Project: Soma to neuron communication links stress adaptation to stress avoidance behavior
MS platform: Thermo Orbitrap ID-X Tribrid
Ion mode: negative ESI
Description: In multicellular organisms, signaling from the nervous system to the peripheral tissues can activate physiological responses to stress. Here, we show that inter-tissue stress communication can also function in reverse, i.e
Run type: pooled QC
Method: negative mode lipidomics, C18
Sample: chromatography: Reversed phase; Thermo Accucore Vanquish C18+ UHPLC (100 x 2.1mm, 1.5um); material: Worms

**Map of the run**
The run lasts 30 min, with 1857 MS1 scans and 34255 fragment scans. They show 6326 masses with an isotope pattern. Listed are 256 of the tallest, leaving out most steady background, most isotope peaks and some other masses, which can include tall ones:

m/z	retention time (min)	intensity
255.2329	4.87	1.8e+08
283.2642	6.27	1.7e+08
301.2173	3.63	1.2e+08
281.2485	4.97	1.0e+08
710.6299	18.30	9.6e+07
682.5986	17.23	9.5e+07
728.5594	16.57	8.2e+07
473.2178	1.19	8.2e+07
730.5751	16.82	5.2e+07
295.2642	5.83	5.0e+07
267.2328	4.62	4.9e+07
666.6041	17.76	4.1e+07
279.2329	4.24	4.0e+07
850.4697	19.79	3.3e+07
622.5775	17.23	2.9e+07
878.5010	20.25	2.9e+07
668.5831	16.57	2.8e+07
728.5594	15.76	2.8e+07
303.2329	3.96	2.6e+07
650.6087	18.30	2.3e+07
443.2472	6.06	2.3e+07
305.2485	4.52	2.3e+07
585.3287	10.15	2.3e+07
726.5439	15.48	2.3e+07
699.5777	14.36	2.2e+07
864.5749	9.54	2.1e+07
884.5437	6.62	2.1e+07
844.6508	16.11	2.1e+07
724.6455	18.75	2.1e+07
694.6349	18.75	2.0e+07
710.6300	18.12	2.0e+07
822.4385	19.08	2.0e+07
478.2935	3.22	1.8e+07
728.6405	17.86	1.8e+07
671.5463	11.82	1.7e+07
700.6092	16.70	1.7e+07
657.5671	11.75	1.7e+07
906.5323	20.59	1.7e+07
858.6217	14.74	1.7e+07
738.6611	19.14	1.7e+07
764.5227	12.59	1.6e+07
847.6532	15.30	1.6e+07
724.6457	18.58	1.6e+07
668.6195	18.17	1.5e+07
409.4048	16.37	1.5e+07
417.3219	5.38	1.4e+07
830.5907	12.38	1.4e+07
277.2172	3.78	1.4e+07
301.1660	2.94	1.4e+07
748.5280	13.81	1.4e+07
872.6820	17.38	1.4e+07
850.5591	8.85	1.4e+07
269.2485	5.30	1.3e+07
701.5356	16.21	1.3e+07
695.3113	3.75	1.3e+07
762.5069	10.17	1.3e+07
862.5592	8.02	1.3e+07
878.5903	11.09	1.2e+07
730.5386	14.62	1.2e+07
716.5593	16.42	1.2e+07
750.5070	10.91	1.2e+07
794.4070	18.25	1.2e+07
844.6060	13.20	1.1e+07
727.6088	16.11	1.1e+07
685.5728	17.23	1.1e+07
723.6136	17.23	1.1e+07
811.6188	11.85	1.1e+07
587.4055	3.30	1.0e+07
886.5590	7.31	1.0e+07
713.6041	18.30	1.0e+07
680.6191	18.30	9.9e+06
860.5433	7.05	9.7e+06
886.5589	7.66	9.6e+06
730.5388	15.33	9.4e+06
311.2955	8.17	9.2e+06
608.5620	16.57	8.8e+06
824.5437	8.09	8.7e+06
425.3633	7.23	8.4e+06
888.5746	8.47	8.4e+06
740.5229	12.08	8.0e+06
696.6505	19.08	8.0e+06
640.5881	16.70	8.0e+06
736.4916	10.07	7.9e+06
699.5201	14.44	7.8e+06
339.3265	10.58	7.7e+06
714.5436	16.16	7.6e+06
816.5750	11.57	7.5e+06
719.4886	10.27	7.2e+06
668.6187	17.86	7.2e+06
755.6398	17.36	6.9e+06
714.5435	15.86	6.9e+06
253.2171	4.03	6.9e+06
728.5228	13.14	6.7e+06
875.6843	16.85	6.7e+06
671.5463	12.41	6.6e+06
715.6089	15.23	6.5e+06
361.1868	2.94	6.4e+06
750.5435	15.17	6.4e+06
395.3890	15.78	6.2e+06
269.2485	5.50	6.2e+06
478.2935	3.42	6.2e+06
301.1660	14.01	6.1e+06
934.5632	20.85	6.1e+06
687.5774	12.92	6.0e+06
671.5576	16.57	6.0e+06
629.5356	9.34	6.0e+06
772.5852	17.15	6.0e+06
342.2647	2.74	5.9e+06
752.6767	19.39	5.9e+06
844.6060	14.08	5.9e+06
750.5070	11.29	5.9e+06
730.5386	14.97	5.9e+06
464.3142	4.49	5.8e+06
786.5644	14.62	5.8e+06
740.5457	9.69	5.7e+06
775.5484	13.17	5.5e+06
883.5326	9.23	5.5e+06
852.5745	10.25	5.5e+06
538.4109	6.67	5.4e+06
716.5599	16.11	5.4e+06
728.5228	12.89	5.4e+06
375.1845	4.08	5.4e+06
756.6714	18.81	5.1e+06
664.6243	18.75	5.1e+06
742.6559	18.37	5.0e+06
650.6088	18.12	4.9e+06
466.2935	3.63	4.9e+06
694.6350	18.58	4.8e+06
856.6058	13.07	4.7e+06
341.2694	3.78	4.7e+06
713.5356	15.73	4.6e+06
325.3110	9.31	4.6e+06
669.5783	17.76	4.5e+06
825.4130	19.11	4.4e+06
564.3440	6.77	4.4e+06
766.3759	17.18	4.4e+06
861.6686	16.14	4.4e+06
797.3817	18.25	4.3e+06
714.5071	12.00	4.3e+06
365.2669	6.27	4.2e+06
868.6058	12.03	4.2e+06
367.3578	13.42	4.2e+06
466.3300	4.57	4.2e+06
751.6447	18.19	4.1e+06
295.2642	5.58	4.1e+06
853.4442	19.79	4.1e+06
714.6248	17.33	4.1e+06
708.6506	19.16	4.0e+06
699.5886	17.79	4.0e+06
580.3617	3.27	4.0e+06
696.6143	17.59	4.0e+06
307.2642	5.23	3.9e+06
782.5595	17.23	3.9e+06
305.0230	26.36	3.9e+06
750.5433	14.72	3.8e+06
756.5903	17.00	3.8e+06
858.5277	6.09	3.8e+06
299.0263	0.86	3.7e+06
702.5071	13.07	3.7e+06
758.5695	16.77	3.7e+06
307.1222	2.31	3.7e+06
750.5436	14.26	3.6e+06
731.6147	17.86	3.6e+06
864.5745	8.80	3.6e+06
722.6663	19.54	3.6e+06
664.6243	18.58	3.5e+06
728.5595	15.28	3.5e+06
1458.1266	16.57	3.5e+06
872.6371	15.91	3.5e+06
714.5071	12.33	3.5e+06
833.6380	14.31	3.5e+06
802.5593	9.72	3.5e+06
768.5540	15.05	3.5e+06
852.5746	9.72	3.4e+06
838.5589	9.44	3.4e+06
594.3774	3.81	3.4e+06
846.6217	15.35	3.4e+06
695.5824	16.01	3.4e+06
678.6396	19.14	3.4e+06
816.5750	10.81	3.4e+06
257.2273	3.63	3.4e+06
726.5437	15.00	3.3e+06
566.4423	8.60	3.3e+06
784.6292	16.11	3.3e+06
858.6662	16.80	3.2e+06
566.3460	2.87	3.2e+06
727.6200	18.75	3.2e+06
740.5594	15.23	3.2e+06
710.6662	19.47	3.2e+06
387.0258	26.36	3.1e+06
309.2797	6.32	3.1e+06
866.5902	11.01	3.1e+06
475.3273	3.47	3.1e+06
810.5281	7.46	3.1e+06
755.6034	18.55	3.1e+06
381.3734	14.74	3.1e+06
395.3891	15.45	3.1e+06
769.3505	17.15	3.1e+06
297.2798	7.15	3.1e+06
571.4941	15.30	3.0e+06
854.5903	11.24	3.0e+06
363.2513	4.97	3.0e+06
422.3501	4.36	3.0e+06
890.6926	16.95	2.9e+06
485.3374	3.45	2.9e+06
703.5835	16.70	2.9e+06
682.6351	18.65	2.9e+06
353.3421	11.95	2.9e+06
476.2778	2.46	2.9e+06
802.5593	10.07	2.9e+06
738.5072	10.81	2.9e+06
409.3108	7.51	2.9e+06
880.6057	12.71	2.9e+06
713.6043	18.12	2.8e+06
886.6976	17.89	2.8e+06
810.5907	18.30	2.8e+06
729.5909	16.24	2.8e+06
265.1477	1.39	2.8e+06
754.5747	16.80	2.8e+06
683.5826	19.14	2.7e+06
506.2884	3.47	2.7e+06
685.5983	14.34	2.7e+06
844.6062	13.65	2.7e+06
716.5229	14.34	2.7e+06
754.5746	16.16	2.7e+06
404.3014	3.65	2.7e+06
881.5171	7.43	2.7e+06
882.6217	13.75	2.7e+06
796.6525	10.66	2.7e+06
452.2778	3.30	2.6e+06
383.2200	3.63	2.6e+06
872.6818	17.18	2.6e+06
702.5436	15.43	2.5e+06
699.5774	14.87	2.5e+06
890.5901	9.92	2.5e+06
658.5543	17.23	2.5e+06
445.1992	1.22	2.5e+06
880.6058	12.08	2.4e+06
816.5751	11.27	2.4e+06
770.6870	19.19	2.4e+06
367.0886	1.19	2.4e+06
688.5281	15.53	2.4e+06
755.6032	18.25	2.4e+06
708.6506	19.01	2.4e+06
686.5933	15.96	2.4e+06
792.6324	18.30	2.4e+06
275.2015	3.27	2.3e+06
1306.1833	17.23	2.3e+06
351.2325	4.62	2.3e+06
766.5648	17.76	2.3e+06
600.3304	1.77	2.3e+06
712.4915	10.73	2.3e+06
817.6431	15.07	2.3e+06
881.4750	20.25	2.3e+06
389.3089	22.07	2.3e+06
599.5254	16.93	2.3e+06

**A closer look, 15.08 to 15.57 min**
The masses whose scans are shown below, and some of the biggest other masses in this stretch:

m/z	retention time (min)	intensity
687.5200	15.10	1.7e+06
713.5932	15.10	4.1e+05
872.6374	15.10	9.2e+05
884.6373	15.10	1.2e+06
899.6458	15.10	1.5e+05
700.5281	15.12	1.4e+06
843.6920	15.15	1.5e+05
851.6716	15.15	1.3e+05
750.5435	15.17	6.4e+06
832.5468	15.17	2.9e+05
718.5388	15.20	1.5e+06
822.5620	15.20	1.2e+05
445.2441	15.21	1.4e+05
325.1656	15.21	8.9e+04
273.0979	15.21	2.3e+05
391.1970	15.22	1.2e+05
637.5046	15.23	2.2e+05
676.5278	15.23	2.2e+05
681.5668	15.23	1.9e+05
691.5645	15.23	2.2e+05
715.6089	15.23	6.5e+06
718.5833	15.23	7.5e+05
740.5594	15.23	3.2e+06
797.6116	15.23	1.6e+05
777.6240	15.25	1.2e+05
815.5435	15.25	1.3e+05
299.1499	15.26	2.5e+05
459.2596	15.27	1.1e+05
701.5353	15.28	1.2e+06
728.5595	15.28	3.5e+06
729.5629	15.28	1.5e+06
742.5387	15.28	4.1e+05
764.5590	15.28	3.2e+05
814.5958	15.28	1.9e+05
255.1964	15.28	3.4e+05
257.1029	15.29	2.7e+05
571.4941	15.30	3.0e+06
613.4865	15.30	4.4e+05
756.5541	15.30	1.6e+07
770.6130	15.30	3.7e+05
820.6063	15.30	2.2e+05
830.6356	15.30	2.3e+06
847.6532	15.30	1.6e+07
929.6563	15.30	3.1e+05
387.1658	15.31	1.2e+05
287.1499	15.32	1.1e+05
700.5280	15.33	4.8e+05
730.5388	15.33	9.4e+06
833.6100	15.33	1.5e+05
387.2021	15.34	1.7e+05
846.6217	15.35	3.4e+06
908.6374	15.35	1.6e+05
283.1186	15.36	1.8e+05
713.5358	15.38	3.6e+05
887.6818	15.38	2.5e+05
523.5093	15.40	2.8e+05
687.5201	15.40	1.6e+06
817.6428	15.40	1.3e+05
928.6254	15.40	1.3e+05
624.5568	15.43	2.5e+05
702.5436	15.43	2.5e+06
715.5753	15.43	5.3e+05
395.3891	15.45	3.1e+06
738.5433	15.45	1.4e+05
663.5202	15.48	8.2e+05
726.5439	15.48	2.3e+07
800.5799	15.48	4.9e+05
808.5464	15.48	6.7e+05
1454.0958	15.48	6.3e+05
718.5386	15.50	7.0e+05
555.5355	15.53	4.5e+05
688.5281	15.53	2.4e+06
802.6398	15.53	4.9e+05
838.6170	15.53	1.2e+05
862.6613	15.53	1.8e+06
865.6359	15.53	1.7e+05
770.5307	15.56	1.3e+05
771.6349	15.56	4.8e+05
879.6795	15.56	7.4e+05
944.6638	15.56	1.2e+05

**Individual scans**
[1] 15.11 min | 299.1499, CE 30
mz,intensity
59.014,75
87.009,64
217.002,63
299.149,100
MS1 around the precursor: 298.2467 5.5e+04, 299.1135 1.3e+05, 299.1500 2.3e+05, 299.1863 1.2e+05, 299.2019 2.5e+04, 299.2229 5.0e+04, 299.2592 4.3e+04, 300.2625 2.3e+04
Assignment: The ion is C15H23O6-. A better scan would help confirm this. The spectrum may be mixed.
Peaks: 299.149: C15H23O6- (precursor); 87.009: C3H3O3-; 59.014: C2H3O2-

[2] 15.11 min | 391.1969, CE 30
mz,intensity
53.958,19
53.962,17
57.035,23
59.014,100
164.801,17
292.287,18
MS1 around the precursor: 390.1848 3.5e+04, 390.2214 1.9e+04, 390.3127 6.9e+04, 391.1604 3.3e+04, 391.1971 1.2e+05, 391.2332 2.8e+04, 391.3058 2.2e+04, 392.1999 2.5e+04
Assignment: Ion formula probably C18H31O9-.
Peaks: 59.014: C2H3O2-; 57.035: C3H5O-

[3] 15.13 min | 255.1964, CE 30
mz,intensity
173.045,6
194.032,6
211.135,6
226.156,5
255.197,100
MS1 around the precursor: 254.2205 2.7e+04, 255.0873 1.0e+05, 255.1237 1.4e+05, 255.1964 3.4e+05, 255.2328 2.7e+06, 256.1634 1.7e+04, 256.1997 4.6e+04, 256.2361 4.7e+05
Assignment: Ion formula probably C15H27O3-. The spectrum may be mixed.

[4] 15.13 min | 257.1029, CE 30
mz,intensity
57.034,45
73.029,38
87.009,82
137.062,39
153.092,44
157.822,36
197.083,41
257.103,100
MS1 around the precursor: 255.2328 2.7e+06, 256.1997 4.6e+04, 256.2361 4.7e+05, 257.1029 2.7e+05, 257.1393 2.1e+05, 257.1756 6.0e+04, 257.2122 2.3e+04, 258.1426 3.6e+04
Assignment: Ion formula probably C12H17O6-. The spectrum may be mixed.
Peaks: 257.103: C12H17O6- (precursor); 197.083: C10H13O4- (loss of C2H4O2); 153.092: C9H13O2-; 87.009: C3H3O3-; 73.029: C3H5O2-; 57.034: C3H5O-

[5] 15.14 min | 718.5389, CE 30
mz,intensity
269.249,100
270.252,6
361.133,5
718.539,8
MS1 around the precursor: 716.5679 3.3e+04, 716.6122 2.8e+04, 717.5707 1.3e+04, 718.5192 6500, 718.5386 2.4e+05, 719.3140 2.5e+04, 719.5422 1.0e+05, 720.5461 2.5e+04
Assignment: phosphatidylethanolamine; PE 17:0_17:0; C39H78NO8P; [M-H]-. Branching and the place of the chain on the backbone are not determined.
Peaks: 718.539: C39H77NO8P- (precursor); 269.249: C17H33O2-

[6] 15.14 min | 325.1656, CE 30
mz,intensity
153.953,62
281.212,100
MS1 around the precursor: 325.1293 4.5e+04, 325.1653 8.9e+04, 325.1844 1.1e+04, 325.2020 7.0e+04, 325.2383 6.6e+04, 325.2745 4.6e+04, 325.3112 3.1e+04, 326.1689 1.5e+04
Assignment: Ion formula probably C17H25O6-. This ion alone may not settle the call. The spectrum may be mixed.

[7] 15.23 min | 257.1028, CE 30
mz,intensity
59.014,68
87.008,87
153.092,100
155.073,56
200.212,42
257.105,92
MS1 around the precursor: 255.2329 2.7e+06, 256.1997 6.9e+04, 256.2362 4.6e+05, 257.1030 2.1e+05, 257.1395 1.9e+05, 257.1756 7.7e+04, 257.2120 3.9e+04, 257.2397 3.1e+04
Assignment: Ion C12H17O6-, likely [M-H]- of C12H18O6; structure open. The spectrum may be mixed.
Peaks: 257.105: C12H17O6- (precursor); 153.092: C9H13O2-; 87.008: C3H3O3-; 59.014: C2H3O2-

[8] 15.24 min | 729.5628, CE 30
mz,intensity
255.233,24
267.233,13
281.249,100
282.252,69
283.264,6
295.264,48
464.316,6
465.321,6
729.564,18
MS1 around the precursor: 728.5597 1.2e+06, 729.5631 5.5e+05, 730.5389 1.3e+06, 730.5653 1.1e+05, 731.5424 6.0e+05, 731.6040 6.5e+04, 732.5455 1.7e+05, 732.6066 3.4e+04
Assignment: Likely the lipid PE O-36:2 (C41H80NO7P, [M-H]-). What was isolated is the M+1 isotope of that ion.

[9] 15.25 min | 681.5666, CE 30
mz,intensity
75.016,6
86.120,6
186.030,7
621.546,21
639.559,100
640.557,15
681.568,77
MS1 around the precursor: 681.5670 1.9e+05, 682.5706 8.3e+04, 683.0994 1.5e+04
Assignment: The ion is C41H77O7-.
Peaks: 681.568: C41H77O7- (precursor); 639.559: C39H75O6- (loss of C2H2O); 621.546: C39H73O5- (loss of C2H4O2)

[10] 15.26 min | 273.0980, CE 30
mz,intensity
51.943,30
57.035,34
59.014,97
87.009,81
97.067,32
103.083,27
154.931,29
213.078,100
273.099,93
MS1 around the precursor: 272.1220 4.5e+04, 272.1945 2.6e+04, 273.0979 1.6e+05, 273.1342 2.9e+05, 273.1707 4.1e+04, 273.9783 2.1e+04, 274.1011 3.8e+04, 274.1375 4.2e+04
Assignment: The ion is C12H17O7-. The spectrum may be mixed.
Peaks: 273.099: C12H17O7- (precursor); 97.067: C6H9O-; 87.009: C3H3O3-; 59.014: C2H3O2-; 57.035: C3H5O-

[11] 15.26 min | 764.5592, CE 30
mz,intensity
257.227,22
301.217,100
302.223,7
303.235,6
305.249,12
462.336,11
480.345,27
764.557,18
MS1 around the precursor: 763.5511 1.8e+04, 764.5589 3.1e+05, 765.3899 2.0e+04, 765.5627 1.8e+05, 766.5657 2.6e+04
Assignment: Ion formula probably C44H79NO7P-.
Peaks: 764.557: C44H79NO7P- (precursor); 480.345: C24H51NO6P-; 462.336: C24H49NO5P-; 305.249: C20H33O2-; 301.217: C20H29O2-; 257.227: C19H29-

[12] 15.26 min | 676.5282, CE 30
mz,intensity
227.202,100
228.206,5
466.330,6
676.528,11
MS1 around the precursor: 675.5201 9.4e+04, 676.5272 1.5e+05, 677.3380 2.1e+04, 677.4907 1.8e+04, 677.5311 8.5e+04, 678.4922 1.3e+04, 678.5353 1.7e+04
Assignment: Lipid PE O-32:0 (C37H76NO7P, [M-H]-); chains and positions are not fixed.
Peaks: 676.528: C37H75NO7P- (precursor); 466.330: C23H49NO6P-; 227.202: C14H27O2-

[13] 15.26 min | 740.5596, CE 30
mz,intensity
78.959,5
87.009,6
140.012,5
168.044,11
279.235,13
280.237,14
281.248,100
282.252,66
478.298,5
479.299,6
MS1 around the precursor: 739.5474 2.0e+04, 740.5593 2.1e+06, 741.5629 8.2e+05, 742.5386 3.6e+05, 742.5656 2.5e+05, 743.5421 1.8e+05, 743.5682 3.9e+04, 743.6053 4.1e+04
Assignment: Likely the lipid PC O-34:3 (C42H80NO7P, [M-H]-).
Peaks: 281.248: C18H33O2-; 168.044: C4H11NO4P-; 140.012: C2H7NO4P-; 87.009: C3H3O3-; 78.959: O3P-

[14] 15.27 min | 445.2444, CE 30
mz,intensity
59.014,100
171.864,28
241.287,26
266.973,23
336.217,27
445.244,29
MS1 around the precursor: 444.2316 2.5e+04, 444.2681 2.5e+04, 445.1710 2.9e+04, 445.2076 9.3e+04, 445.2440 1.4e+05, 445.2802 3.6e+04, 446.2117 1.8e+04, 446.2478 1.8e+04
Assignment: Ion formula probably C22H37O9-. A better scan would help confirm this. The spectrum may be mixed.

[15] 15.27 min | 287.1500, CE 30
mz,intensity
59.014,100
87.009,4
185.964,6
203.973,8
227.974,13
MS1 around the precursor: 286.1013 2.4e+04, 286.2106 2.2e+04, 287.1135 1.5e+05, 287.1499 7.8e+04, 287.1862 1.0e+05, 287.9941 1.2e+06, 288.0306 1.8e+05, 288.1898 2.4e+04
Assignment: Ion formula probably C14H23O6-. The spectrum may be mixed.
Peaks: 87.009: C3H3O3-; 59.014: C2H3O2-

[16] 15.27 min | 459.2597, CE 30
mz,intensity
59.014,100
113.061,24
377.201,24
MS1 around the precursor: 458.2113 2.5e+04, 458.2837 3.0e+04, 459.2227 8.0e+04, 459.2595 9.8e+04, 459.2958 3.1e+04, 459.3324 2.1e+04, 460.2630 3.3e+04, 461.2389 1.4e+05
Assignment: Ion formula probably C23H39O9-. A better scan would help confirm this. The spectrum may be mixed.
Peaks: 113.061: C6H9O2-; 59.014: C2H3O2-

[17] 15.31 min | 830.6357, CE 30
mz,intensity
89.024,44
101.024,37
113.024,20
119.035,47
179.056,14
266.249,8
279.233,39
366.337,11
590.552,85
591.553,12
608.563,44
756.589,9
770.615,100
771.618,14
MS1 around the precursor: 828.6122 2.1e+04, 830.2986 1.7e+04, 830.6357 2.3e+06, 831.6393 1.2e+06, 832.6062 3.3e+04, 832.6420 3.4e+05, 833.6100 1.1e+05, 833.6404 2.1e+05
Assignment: Ion C46H88NO11-, likely [M+CH3COO]- of C44H85NO9; structure open.
Peaks: 770.615: C44H84NO9- (loss of C2H4O2); 608.563: C38H74NO4-; 590.552: C38H72NO3-; 366.337: C23H44NO2-; 279.233: C18H31O2-; 266.249: C17H32NO-; 179.056: C6H11O6-; 119.035: C4H7O4-; 113.024: C5H5O3-; 101.024: C4H5O3-; 89.024: C3H5O3-

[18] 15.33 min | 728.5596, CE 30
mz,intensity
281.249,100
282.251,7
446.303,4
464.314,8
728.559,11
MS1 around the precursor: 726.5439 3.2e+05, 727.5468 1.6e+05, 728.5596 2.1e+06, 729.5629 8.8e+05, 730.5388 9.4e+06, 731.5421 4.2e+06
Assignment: Ion C41H79NO7P-, likely [M-H]- of C41H80NO7P; structure open.
Peaks: 728.559: C41H79NO7P- (precursor); 464.314: C23H47NO6P-; 446.303: C23H45NO5P-; 281.249: C18H33O2-

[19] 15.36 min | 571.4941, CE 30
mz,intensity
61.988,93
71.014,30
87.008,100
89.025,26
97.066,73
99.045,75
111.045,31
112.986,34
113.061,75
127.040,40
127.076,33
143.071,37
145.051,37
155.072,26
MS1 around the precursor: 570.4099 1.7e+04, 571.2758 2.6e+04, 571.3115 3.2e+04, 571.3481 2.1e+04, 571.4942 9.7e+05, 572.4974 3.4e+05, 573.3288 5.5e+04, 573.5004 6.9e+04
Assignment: No confident formula. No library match.

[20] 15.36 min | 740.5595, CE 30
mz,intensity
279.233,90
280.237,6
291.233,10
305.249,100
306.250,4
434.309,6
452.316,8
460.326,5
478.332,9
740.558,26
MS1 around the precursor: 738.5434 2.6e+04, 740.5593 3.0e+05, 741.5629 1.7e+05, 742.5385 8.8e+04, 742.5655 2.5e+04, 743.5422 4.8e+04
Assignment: Ion C42H79NO7P-, likely [M-H]- of C42H80NO7P; structure open.
Peaks: 740.558: C42H79NO7P- (precursor); 452.316: C22H47NO6P-; 305.249: C20H33O2-; 291.233: C19H31O2-; 279.233: C18H31O2-

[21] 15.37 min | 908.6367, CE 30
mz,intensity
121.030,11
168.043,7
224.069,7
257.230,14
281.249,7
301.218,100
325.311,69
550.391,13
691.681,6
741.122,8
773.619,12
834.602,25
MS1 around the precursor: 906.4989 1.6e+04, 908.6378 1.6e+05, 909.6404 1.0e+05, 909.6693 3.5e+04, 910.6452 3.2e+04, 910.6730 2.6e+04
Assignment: [M+CH3COO]- of PC 20:5_21:0, C49H88NO8P (rule-based lipid annotation).
Peaks: 834.602: C48H85NO8P- (loss of C3H6O2); 773.619: C47H83NO7-•; 325.311: C21H41O2-; 301.218: C20H29O2-; 281.249: C18H33O2-; 224.069: C7H15NO5P-; 168.043: C4H11NO4P-; 121.030: C7H5O2-

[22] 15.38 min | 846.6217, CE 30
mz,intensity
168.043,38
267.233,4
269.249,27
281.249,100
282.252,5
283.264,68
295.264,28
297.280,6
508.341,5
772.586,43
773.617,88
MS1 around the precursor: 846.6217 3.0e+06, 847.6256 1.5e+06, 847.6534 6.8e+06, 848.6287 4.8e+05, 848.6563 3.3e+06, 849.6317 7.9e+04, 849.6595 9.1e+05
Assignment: Lipid: PC 36:1 (C44H86NO8P, [M+CH3COO]-).
Peaks: 772.586: C43H83NO8P- (loss of C3H6O2); 508.341: C25H51NO7P-; 297.280: C19H37O2-; 295.264: C19H35O2-; 283.264: C18H35O2-; 281.249: C18H33O2-; 269.249: C17H33O2-; 267.233: C17H31O2-; 168.043: C4H11NO4P-

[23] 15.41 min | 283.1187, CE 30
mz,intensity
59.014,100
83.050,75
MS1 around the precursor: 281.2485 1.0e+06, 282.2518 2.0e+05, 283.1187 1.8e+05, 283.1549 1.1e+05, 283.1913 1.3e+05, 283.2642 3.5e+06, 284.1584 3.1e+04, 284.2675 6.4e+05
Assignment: The ion is C14H19O6-.
Peaks: 83.050: C5H7O-; 59.014: C2H3O2-

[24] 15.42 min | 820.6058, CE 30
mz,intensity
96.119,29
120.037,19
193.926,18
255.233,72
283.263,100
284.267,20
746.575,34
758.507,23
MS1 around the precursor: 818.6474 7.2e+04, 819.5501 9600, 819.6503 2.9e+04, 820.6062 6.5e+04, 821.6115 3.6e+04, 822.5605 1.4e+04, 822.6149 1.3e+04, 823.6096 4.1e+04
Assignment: phosphatidylcholine; PC 16:0_18:0; C42H84NO8P; [M+CH3COO]-.
Peaks: 255.233: C16H31O2-

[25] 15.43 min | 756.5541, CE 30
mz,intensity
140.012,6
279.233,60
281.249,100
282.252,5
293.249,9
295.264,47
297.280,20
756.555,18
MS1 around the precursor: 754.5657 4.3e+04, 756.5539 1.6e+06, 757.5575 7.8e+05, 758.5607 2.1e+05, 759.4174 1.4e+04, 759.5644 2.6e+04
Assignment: Level 3: PE 37:2 | C42H80NO8P | [M-H]-.
Peaks: 756.555: C42H79NO8P- (precursor); 297.280: C19H37O2-; 295.264: C19H35O2-; 293.249: C19H33O2-; 281.249: C18H33O2-; 279.233: C18H31O2-; 140.012: C2H7NO4P-

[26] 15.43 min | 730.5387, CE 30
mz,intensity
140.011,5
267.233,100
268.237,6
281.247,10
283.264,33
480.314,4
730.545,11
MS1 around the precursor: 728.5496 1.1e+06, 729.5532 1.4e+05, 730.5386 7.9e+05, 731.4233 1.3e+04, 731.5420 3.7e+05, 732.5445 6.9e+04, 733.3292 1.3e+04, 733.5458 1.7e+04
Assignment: Fragments are those of a phosphatidylethanolamine. Mass fits PE 17:1_18:0, C40H78NO8P, as [M-H]-. Chain lengths come from the fragments; sn-positions and double-bond positions are open.
Peaks: 730.545: C40H77NO8P- (precursor); 283.264: C18H35O2-; 267.233: C17H31O2-; 140.011: C2H7NO4P-

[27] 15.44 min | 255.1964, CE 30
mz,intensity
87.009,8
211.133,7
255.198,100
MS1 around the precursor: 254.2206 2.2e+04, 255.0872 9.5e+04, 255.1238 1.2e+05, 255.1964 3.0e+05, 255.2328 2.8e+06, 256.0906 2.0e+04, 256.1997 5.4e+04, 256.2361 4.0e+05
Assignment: The ion is C15H27O3-.
Peaks: 255.198: C15H27O3- (precursor); 211.133: C12H19O3- (loss of C3H8); 87.009: C3H3O3-

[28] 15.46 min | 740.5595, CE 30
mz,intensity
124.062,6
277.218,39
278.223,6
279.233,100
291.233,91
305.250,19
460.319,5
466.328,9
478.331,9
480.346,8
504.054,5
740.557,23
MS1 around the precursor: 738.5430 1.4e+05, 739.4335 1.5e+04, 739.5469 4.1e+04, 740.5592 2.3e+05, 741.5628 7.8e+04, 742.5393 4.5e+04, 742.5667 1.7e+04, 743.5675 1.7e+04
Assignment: Lipid PC O-34:3 (C42H80NO7P, [M-H]-); chains and positions are not fixed.
Peaks: 740.557: C42H79NO7P- (precursor); 480.346: C24H51NO6P-; 478.331: C24H49NO6P-; 460.319: C24H47NO5P-; 291.233: C19H31O2-; 279.233: C18H31O2-; 277.218: C18H29O2-; 124.062: C3H10NO4-

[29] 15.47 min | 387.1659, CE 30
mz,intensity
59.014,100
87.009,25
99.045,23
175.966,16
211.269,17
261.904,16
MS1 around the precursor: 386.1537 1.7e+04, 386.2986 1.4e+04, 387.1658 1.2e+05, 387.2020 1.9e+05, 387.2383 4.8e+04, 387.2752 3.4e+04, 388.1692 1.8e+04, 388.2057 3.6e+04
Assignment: The ion is C18H27O9-.
Peaks: 99.045: C5H7O2-; 87.009: C3H3O3-; 59.014: C2H3O2-

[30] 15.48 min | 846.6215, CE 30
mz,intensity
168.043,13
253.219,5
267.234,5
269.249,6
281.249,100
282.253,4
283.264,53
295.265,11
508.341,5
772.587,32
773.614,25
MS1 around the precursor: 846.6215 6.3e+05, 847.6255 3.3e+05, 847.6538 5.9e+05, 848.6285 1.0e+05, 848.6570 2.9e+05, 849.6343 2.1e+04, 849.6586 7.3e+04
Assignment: phosphatidylcholine; PC 18:0_18:1; C44H86NO8P; [M+CH3COO]-.
Peaks: 772.587: C43H83NO8P- (loss of C3H6O2); 508.341: C25H51NO7P-; 295.265: C19H35O2-; 283.264: C18H35O2-; 281.249: C18H33O2-; 269.249: C17H33O2-; 168.043: C4H11NO4P-

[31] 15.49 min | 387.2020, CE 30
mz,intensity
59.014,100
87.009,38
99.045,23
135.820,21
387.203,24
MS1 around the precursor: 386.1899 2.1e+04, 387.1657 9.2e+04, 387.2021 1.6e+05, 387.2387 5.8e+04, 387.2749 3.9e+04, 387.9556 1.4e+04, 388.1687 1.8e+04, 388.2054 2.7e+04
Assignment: The ion is C19H31O8-.
Peaks: 387.203: C19H31O8- (precursor); 99.045: C5H7O2-; 87.009: C3H3O3-; 59.014: C2H3O2-

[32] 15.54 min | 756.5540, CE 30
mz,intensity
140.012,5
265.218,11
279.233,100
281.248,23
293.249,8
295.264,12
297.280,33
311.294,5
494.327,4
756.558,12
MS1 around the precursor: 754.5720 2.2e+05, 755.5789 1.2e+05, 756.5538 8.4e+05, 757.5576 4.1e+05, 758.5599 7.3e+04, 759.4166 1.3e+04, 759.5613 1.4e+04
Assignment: Fragments are those of a phosphatidylethanolamine. Mass fits PE 37:2, C42H80NO8P, as [M-H]-. Sum composition; the individual chains are not resolved.
Peaks: 756.558: C42H79NO8P- (precursor); 297.280: C19H37O2-; 295.264: C19H35O2-; 293.249: C19H33O2-; 281.248: C18H33O2-; 279.233: C18H31O2-; 265.218: C17H29O2-; 140.012: C2H7NO4P-

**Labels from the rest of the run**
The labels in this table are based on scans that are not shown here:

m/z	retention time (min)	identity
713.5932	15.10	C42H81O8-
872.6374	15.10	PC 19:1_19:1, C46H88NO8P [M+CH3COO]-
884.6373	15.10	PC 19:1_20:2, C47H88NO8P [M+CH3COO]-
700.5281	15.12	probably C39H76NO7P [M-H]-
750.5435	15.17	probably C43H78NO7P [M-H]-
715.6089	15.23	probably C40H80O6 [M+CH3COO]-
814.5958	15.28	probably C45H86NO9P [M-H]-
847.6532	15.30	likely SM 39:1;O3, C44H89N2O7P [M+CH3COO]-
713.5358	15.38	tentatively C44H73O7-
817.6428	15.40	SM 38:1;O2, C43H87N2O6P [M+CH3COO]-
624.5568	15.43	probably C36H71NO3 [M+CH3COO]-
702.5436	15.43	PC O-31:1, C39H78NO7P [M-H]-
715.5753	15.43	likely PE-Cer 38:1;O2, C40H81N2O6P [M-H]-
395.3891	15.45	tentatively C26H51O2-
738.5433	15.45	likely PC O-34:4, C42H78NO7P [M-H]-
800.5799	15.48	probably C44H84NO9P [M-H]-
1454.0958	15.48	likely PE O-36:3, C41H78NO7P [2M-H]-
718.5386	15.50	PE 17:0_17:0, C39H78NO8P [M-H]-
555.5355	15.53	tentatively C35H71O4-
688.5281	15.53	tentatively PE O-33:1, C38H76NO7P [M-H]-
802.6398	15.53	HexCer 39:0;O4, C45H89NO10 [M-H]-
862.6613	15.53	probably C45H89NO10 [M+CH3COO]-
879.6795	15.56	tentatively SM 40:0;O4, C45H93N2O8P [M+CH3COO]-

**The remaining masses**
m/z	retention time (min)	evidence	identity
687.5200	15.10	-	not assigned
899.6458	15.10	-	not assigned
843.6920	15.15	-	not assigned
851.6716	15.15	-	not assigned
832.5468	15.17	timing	probably [M-H+CH3COONa]- of the molecule that gives 750.5435 (C43H78NO7P)
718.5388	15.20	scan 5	PE 17:0_17:0, C39H78NO8P [M-H]-
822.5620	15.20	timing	probably [M-H+CH3COONa]- of the molecule that gives 740.5594 (likely PC O-34:3)
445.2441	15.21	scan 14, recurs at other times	tentatively C22H37O9- (the spectrum may be mixed) (perhaps background, or a peak's tail)
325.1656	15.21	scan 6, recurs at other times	tentatively C17H25O6- (the spectrum may be mixed) (perhaps background, or a peak's tail)
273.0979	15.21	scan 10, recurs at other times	C12H17O7- (the spectrum may be mixed) (perhaps background, or a peak's tail)
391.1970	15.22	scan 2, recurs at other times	tentatively C18H31O9- (perhaps background, or a peak's tail)
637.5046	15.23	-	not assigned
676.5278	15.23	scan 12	PE O-32:0, C37H76NO7P [M-H]-
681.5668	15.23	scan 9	C41H77O7-
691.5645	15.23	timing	probably [M+Cl]- of the molecule that gives 715.6089 (C40H80O6)
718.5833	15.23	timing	probably [M+NO3]- of the molecule that gives 715.6089 (C40H80O6)
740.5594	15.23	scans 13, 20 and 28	likely PC O-34:3, C42H80NO7P [M-H]-
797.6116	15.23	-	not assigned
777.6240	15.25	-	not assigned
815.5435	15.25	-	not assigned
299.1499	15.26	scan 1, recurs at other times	probably C15H23O6- (the spectrum may be mixed) (perhaps background, or a peak's tail)
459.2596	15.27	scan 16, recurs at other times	tentatively C23H39O9- (the spectrum may be mixed) (perhaps background, or a peak's tail)
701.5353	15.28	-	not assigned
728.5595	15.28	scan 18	probably C41H80NO7P [M-H]-
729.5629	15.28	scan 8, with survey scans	probably an isotope peak of 728.5595
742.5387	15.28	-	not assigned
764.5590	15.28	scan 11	tentatively C44H79NO7P-
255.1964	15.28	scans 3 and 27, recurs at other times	tentatively C15H27O3- (the spectrum may be mixed) (perhaps background, or a peak's tail)
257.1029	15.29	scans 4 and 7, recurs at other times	probably C12H18O6 [M-H]- (the spectrum may be mixed) (perhaps background, or a peak's tail)
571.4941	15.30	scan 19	not assigned
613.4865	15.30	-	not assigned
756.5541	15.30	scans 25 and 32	PE 37:2, C42H80NO8P [M-H]-
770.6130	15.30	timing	probably [M-H]- of the molecule that gives 830.6356 (C44H85NO9)
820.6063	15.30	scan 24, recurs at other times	PC 16:0_18:0, C42H84NO8P [M+CH3COO]- (perhaps background, or a peak's tail)
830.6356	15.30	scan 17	probably C44H85NO9 [M+CH3COO]-
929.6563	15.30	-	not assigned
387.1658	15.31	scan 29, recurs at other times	C18H27O9- (perhaps background, or a peak's tail)
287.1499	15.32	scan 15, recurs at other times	tentatively C14H23O6- (the spectrum may be mixed) (perhaps background, or a peak's tail)
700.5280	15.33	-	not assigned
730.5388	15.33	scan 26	PE 17:1_18:0, C40H78NO8P [M-H]-
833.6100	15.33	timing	probably [M+NO3]- of the molecule that gives 830.6356 (C44H85NO9)
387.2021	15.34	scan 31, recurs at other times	C19H31O8- (perhaps background, or a peak's tail)
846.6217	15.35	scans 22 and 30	PC 36:1, C44H86NO8P [M+CH3COO]-
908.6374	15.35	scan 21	PC 20:5_21:0, C49H88NO8P [M+CH3COO]-
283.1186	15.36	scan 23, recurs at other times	C14H19O6- (perhaps background, or a peak's tail)
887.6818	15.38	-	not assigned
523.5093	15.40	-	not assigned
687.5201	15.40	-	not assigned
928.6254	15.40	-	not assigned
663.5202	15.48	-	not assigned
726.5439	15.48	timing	probably [M-H]- of the molecule that gives 1454.0958 (likely PE O-36:3)
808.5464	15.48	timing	probably [M-H+CH3COONa]- of the molecule that gives 1454.0958 (likely PE O-36:3)
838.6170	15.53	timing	probably [M+Cl]- of the molecule that gives 802.6398 (HexCer 39:0;O4)
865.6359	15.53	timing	probably [M+NO3]- of the molecule that gives 802.6398 (HexCer 39:0;O4)
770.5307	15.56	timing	probably [M-H+CH3COONa]- of the molecule that gives 688.5281 (tentatively PE O-33:1)
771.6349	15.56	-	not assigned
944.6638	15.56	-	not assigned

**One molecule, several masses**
- At 15.17 min, 2 masses probably come from one molecule, C43H78NO7P: 750.5435 [M-H]- and 832.5468 [M-H+CH3COONa]-.
- At 15.23 min, 2 masses probably come from one molecule, likely PC O-34:3 (C42H80NO7P): 740.5594 [M-H]- and 822.5620 [M-H+CH3COONa]-.
- At 15.23 min, 3 masses probably come from one molecule, C40H80O6: 715.6089 [M+CH3COO]-, 691.5645 [M+Cl]- and 718.5833 [M+NO3]-.
- At 15.30 min, 3 masses probably come from one molecule, C44H85NO9: 830.6356 [M+CH3COO]-, 770.6130 [M-H]- and 833.6100 [M+NO3]-.
- At 15.48 min, 3 masses probably come from one molecule, likely PE O-36:3 (C41H78NO7P): 1454.0958 [2M-H]-, 726.5439 [M-H]- and 808.5464 [M-H+CH3COONa]-.
- At 15.53 min, 3 masses probably come from one molecule, HexCer 39:0;O4 (C45H89NO10): 802.6398 [M-H]-, 838.6170 [M+Cl]- and 865.6359 [M+NO3]-.
- At 15.53 min, 2 masses probably come from one molecule, tentatively PE O-33:1 (C38H76NO7P): 688.5281 [M-H]- and 770.5307 [M-H+CH3COONa]-.